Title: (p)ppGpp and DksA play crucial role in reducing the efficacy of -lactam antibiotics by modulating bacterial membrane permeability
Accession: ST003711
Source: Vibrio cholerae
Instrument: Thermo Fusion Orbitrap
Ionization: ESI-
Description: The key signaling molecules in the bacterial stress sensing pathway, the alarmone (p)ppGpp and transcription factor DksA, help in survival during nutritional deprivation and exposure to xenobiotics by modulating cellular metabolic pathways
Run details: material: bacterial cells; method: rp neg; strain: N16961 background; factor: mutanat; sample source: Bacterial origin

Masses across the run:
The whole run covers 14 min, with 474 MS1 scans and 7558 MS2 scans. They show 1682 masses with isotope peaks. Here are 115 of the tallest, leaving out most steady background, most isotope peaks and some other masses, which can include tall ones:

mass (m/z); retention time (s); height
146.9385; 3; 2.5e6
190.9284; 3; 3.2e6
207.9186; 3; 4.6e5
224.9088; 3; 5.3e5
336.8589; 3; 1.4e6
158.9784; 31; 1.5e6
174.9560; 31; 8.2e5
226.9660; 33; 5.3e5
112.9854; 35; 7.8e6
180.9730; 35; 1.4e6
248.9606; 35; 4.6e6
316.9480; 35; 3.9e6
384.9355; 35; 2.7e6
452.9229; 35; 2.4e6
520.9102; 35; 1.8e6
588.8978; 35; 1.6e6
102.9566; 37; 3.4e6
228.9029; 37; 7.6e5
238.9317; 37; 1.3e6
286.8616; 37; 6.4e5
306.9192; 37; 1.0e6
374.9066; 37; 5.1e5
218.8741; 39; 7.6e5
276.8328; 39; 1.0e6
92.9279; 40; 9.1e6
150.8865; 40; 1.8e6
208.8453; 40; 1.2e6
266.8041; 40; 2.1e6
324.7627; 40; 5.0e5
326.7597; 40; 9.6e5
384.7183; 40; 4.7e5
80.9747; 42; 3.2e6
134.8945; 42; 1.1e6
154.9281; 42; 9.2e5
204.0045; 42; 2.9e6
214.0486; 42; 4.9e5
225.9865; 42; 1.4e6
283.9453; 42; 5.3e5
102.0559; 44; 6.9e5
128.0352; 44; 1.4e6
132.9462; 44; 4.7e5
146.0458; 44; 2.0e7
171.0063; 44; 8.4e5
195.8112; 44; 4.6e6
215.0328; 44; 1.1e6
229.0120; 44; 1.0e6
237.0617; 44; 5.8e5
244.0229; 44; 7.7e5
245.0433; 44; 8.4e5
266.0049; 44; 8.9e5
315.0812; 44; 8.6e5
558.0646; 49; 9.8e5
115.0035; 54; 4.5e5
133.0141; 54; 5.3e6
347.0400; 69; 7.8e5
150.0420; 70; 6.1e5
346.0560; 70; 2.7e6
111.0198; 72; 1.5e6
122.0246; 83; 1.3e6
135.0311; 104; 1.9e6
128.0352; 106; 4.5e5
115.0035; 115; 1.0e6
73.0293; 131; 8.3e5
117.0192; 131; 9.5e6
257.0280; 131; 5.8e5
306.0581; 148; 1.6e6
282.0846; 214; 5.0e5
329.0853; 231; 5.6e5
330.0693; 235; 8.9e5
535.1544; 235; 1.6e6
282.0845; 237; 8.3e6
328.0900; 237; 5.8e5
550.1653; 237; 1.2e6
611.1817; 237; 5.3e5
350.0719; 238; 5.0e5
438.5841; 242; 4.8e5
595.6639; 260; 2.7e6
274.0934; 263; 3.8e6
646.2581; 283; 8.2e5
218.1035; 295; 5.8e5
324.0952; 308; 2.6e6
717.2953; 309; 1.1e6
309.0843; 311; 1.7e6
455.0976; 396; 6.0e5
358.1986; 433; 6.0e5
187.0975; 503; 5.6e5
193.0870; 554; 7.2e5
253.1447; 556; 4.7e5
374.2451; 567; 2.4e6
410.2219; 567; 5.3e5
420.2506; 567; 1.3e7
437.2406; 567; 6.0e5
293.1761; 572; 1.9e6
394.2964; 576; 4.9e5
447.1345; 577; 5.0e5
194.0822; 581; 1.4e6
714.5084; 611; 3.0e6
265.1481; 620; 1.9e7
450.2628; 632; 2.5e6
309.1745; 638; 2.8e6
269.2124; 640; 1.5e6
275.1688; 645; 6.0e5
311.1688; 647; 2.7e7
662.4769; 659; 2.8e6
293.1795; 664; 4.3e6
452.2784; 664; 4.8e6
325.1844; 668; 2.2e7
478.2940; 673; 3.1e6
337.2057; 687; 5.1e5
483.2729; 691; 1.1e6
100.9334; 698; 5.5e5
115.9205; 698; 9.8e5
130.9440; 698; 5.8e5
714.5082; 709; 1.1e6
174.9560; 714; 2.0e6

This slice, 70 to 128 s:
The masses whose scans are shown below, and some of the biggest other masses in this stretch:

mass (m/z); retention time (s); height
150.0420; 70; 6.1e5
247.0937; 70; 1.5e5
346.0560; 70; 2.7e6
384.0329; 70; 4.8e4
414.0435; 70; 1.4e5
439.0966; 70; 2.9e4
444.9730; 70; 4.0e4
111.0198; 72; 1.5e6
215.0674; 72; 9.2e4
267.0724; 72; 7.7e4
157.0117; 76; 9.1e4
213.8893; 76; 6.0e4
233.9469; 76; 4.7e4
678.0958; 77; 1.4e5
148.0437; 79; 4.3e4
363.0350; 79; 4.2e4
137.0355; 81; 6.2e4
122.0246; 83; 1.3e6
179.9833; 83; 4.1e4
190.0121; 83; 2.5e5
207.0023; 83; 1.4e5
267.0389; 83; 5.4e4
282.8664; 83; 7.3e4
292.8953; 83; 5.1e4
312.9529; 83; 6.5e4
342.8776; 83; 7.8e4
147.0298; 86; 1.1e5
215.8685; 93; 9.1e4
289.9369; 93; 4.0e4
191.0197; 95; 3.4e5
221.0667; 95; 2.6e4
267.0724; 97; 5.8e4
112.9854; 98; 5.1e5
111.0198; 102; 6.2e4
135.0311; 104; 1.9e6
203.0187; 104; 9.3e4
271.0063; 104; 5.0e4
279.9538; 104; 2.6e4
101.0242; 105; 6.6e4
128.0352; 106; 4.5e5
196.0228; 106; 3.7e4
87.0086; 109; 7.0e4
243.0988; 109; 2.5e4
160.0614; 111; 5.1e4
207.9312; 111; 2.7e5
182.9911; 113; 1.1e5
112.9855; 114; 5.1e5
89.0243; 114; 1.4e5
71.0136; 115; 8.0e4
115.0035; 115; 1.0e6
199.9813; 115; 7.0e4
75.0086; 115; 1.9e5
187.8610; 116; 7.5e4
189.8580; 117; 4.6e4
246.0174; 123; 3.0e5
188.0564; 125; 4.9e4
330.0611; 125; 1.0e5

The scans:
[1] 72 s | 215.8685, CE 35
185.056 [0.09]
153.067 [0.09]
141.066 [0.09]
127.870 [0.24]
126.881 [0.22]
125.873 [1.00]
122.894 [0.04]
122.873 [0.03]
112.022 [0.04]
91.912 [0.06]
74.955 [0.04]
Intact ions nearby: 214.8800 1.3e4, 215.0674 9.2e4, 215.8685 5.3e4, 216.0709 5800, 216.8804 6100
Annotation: Reads as inorganic or metal-containing ion. (p = 0.80)

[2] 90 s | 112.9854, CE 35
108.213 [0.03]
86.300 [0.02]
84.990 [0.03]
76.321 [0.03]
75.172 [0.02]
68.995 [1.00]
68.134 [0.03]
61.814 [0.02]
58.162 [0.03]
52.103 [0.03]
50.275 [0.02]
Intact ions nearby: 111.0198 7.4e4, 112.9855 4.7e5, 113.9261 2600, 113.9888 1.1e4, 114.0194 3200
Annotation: [M-H]- of C2HF3O2, probably Trifluoroacetic acid, O=C(O)C(F)(F)F. (p = 0.81).
Assigned peaks: m/z 68.995 CF3-
Chance of each structure for C2HF3O2 [M-H]-: Trifluoroacetic acid, O=C(O)C(F)(F)F 81% | other 19%

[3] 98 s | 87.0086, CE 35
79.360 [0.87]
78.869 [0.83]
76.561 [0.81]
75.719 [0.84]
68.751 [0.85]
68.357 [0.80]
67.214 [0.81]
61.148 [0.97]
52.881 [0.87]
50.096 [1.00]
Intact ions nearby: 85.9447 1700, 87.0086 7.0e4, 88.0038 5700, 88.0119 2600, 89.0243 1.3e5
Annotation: Ion formula probably C3H3O3-. Another ion of the same compound would help confirm this. Much of the strong signal is not assigned to this ion.

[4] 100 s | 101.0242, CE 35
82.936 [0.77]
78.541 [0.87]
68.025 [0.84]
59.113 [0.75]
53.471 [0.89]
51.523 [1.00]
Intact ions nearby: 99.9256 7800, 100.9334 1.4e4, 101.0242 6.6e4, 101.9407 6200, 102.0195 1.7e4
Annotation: The ion is C4H5O3-. A better scan would help confirm this. Much of the strong signal is not assigned to this ion.

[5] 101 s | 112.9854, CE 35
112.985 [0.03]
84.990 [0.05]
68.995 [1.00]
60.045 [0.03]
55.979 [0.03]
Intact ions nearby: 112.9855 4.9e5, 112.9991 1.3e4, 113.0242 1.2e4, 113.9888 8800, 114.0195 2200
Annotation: [M-H]- of C2HF3O2, probably Trifluoroacetic acid, O=C(O)C(F)(F)F. A better scan would help confirm this. (p = 0.77).
Assigned peaks: m/z 68.995 CF3- | m/z 84.990 CF3O- | m/z 112.985 C2F3O2- precursor
Chance of each structure for C2HF3O2 [M-H]-: Trifluoroacetic acid, O=C(O)C(F)(F)F 77% | other 23%

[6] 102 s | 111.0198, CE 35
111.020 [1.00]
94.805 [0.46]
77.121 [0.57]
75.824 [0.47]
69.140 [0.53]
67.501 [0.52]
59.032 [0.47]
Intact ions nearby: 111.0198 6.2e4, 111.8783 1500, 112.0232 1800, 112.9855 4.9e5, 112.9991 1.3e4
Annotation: Ion formula probably C4H3N2O2-. Possibly formed in the source. Much of the strong signal is not assigned to this ion.

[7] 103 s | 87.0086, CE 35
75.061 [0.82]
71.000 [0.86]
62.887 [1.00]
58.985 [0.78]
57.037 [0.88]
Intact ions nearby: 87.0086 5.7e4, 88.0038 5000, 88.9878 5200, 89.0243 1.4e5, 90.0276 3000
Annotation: The ion is C3H3O3-. Possibly formed in the source. Much of the strong signal is not assigned to this ion.

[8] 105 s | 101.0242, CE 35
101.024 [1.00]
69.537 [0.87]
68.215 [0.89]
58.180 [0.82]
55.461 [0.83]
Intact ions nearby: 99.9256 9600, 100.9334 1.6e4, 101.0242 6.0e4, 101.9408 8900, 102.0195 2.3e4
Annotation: The ion is C4H5O3-. A better scan would help confirm this. Much of the strong signal is not assigned to this ion.

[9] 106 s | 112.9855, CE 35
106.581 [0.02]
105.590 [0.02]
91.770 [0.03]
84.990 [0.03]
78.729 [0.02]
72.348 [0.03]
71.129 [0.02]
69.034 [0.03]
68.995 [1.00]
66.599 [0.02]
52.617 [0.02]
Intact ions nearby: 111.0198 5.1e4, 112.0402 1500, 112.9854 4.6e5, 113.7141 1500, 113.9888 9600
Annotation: [M-H]- of C2HF3O2, probably Trifluoroacetic acid, O=C(O)C(F)(F)F. (p = 0.81). Class: Carboxylic acids and derivatives.
Assigned peaks: m/z 68.995 CF3-
Chance of each structure for C2HF3O2 [M-H]-: Trifluoroacetic acid, O=C(O)C(F)(F)F 81% | other 19%

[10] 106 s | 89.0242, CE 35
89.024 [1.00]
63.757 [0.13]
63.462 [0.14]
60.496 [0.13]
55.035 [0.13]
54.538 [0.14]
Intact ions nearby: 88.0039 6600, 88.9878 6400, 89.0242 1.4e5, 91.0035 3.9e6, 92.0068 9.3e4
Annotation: The ion is C3H5O3-. A better scan would help confirm this.

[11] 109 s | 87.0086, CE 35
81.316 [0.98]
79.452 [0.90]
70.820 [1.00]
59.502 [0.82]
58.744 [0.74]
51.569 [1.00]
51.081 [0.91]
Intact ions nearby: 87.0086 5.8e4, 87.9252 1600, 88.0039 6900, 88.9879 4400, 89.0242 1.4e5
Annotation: The ion is C3H3O3-. Possibly formed in the source. Much of the strong signal is not assigned to this ion.

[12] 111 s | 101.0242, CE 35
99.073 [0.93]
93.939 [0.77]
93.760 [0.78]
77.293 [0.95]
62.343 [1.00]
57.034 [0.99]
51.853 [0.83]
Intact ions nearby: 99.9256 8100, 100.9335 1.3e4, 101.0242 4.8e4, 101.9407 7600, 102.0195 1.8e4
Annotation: Ion formula probably C4H5O3-. Much of the strong signal is not assigned to this ion.

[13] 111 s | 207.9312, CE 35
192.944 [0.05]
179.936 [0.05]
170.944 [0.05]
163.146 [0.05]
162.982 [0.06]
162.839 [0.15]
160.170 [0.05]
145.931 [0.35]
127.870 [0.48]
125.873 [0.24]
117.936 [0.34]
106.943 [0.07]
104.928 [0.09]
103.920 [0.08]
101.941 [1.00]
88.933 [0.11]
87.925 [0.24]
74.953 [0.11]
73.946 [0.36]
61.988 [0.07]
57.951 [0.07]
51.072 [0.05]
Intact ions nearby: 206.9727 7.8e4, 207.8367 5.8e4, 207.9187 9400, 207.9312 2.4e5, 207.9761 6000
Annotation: Reads as inorganic or metal-containing ion. (p = 0.80)

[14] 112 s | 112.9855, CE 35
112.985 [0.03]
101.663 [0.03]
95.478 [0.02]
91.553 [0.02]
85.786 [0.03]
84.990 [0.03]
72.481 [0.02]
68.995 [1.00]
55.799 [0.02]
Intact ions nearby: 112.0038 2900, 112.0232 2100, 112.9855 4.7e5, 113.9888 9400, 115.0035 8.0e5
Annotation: [M-H]- of C2HF3O2, probably Trifluoroacetic acid, O=C(O)C(F)(F)F. (p = 0.81). Class: Carboxylic acids and derivatives.
Assigned peaks: m/z 68.995 CF3- | m/z 112.985 C2F3O2- precursor
Chance of each structure for C2HF3O2 [M-H]-: Trifluoroacetic acid, O=C(O)C(F)(F)F 81% | other 19%

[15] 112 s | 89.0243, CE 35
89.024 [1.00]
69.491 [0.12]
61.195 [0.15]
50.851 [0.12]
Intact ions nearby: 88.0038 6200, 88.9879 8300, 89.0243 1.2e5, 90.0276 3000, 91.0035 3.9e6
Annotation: The ion is C3H5O3-. A better scan would help confirm this.

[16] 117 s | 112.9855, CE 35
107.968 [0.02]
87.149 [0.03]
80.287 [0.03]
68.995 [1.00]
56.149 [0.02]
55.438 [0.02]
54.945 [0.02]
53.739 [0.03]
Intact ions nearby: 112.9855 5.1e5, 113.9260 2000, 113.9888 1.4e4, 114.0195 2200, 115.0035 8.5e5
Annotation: [M-H]- of C2HF3O2, probably Trifluoroacetic acid, O=C(O)C(F)(F)F. A better scan would help confirm this. (p = 0.76).
Assigned peaks: m/z 68.995 CF3-
Chance of each structure for C2HF3O2 [M-H]-: Trifluoroacetic acid, O=C(O)C(F)(F)F 76% | other 24%

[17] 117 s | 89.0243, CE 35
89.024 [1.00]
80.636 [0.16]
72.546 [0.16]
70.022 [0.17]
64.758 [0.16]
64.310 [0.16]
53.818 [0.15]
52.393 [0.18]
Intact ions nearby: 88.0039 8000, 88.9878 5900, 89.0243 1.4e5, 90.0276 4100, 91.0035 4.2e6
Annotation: The ion is C3H5O3-. A better scan would help confirm this. Much of the strong signal is not assigned to this ion.

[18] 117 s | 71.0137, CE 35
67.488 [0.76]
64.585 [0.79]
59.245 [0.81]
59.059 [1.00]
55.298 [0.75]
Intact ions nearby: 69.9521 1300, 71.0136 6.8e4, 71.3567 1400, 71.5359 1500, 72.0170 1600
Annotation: Ion formula probably C3H3O2-. Possibly formed in the source. Much of the strong signal is not assigned to this ion.

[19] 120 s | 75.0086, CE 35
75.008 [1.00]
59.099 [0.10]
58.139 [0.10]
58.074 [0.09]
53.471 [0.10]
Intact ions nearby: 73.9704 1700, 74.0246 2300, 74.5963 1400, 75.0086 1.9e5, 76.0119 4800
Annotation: The ion is C2H3O3-. A better scan would help confirm this.

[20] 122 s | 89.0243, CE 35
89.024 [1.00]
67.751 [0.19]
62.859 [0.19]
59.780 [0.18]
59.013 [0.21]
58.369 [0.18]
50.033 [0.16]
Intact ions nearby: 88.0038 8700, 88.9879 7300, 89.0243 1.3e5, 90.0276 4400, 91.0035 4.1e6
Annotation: The ion is C3H5O3-. A better scan would help confirm this.

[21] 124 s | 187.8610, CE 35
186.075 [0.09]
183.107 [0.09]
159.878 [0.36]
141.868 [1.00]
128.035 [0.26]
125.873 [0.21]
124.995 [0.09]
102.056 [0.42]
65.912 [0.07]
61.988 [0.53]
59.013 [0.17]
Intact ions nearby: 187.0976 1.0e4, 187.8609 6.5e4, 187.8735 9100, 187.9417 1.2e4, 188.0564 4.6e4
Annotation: Reads as inorganic or metal-containing ion. (p = 0.80) The spectrum may be mixed.

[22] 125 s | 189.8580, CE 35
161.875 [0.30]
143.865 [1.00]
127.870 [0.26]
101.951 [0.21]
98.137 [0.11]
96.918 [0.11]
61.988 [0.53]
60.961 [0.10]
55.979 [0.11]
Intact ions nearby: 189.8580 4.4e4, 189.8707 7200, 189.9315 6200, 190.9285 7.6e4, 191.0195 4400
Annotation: Reads as inorganic or metal-containing ion. (p = 0.80)

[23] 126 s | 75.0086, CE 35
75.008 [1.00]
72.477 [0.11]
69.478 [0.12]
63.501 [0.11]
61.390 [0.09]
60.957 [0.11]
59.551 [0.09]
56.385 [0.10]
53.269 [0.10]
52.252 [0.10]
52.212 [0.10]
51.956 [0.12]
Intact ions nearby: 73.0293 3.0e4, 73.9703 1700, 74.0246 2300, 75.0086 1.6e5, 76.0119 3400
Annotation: The ion is C2H3O3-. A better scan would help confirm this.

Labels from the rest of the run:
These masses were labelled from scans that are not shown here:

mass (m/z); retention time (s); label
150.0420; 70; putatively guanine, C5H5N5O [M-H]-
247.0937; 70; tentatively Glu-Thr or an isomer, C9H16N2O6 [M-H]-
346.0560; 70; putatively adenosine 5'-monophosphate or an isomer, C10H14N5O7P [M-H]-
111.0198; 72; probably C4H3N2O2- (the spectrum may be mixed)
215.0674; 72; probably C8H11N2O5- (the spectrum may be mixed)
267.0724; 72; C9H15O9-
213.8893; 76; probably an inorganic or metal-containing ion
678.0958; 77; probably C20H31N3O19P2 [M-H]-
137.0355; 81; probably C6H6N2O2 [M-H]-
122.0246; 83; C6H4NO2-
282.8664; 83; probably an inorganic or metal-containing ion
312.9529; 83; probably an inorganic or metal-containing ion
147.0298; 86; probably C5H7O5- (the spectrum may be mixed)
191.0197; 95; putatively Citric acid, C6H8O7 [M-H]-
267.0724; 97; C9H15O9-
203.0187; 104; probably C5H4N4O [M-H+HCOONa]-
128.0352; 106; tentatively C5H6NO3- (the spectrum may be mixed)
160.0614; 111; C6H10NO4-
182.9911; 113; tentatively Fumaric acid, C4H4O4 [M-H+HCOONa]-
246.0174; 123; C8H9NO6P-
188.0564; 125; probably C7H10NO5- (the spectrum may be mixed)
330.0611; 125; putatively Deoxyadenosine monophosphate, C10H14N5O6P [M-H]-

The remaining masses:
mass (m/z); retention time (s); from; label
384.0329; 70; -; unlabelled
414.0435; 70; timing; probably [M-H+HCOONa]- of the molecule that gives 346.0560 (putatively adenosine 5'-monophosphate or an isomer)
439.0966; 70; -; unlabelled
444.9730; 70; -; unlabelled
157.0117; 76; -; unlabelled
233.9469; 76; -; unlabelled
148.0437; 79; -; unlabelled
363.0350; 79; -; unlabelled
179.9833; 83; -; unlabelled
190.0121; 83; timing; probably [M-H+HCOONa]- of the molecule that gives 122.0246 (C6H5NO2)
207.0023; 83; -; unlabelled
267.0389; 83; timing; probably [2M+Na-2H]- of the molecule that gives 122.0246 (C6H5NO2)
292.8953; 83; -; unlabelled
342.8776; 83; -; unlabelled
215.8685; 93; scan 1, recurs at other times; probably an inorganic or metal-containing ion (perhaps background, or a peak's tail)
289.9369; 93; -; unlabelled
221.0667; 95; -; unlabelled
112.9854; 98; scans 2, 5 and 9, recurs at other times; likely Trifluoroacetic acid, C2HF3O2 [M-H]-, usually a lab contaminant (perhaps background, or a peak's tail)
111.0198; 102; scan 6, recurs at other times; tentatively C4H3N2O2- (the spectrum may be mixed) (perhaps background, or a peak's tail)
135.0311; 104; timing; probably [M-H]- of the molecule that gives 203.0187 (C5H4N4O)
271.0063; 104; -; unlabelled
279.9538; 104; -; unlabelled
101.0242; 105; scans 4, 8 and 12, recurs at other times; probably C4H5O3- (the spectrum may be mixed) (perhaps background, or a peak's tail)
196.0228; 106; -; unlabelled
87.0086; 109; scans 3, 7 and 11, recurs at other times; tentatively C3H3O3- (the spectrum may be mixed) (perhaps background, or a peak's tail)
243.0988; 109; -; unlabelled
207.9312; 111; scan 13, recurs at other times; probably an inorganic or metal-containing ion (perhaps background, or a peak's tail)
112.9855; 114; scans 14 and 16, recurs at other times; likely Trifluoroacetic acid, C2HF3O2 [M-H]-, usually a lab contaminant (perhaps background, or a peak's tail)
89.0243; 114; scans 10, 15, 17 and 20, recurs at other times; probably C3H5O3- (perhaps background, or a peak's tail)
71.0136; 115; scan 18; tentatively C3H3O2- (the spectrum may be mixed)
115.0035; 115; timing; probably [M-H]- of the molecule that gives 182.9911 (tentatively Fumaric acid)
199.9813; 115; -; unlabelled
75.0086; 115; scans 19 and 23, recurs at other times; probably C2H3O3- (perhaps background, or a peak's tail)
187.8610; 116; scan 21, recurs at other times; probably an inorganic or metal-containing ion (perhaps background, or a peak's tail)
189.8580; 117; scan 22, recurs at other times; probably an inorganic or metal-containing ion (perhaps background, or a peak's tail)

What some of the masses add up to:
- At 70 s, 2 masses probably come from one molecule, putatively adenosine 5'-monophosphate or an isomer (C10H14N5O7P): 346.0560 [M-H]- and 414.0435 [M-H+HCOONa]-.
- At 83 s, 3 masses probably come from one molecule, C6H5NO2: 122.0246 [M-H]-, 190.0121 [M-H+HCOONa]- and 267.0389 [2M+Na-2H]-.
- At 104 s, 2 masses probably come from one molecule, C5H4N4O: 203.0187 [M-H+HCOONa]- and 135.0311 [M-H]-.
- At 113 s, 2 masses probably come from one molecule, tentatively Fumaric acid (C4H4O4): 182.9911 [M-H+HCOONa]- and 115.0035 [M-H]-.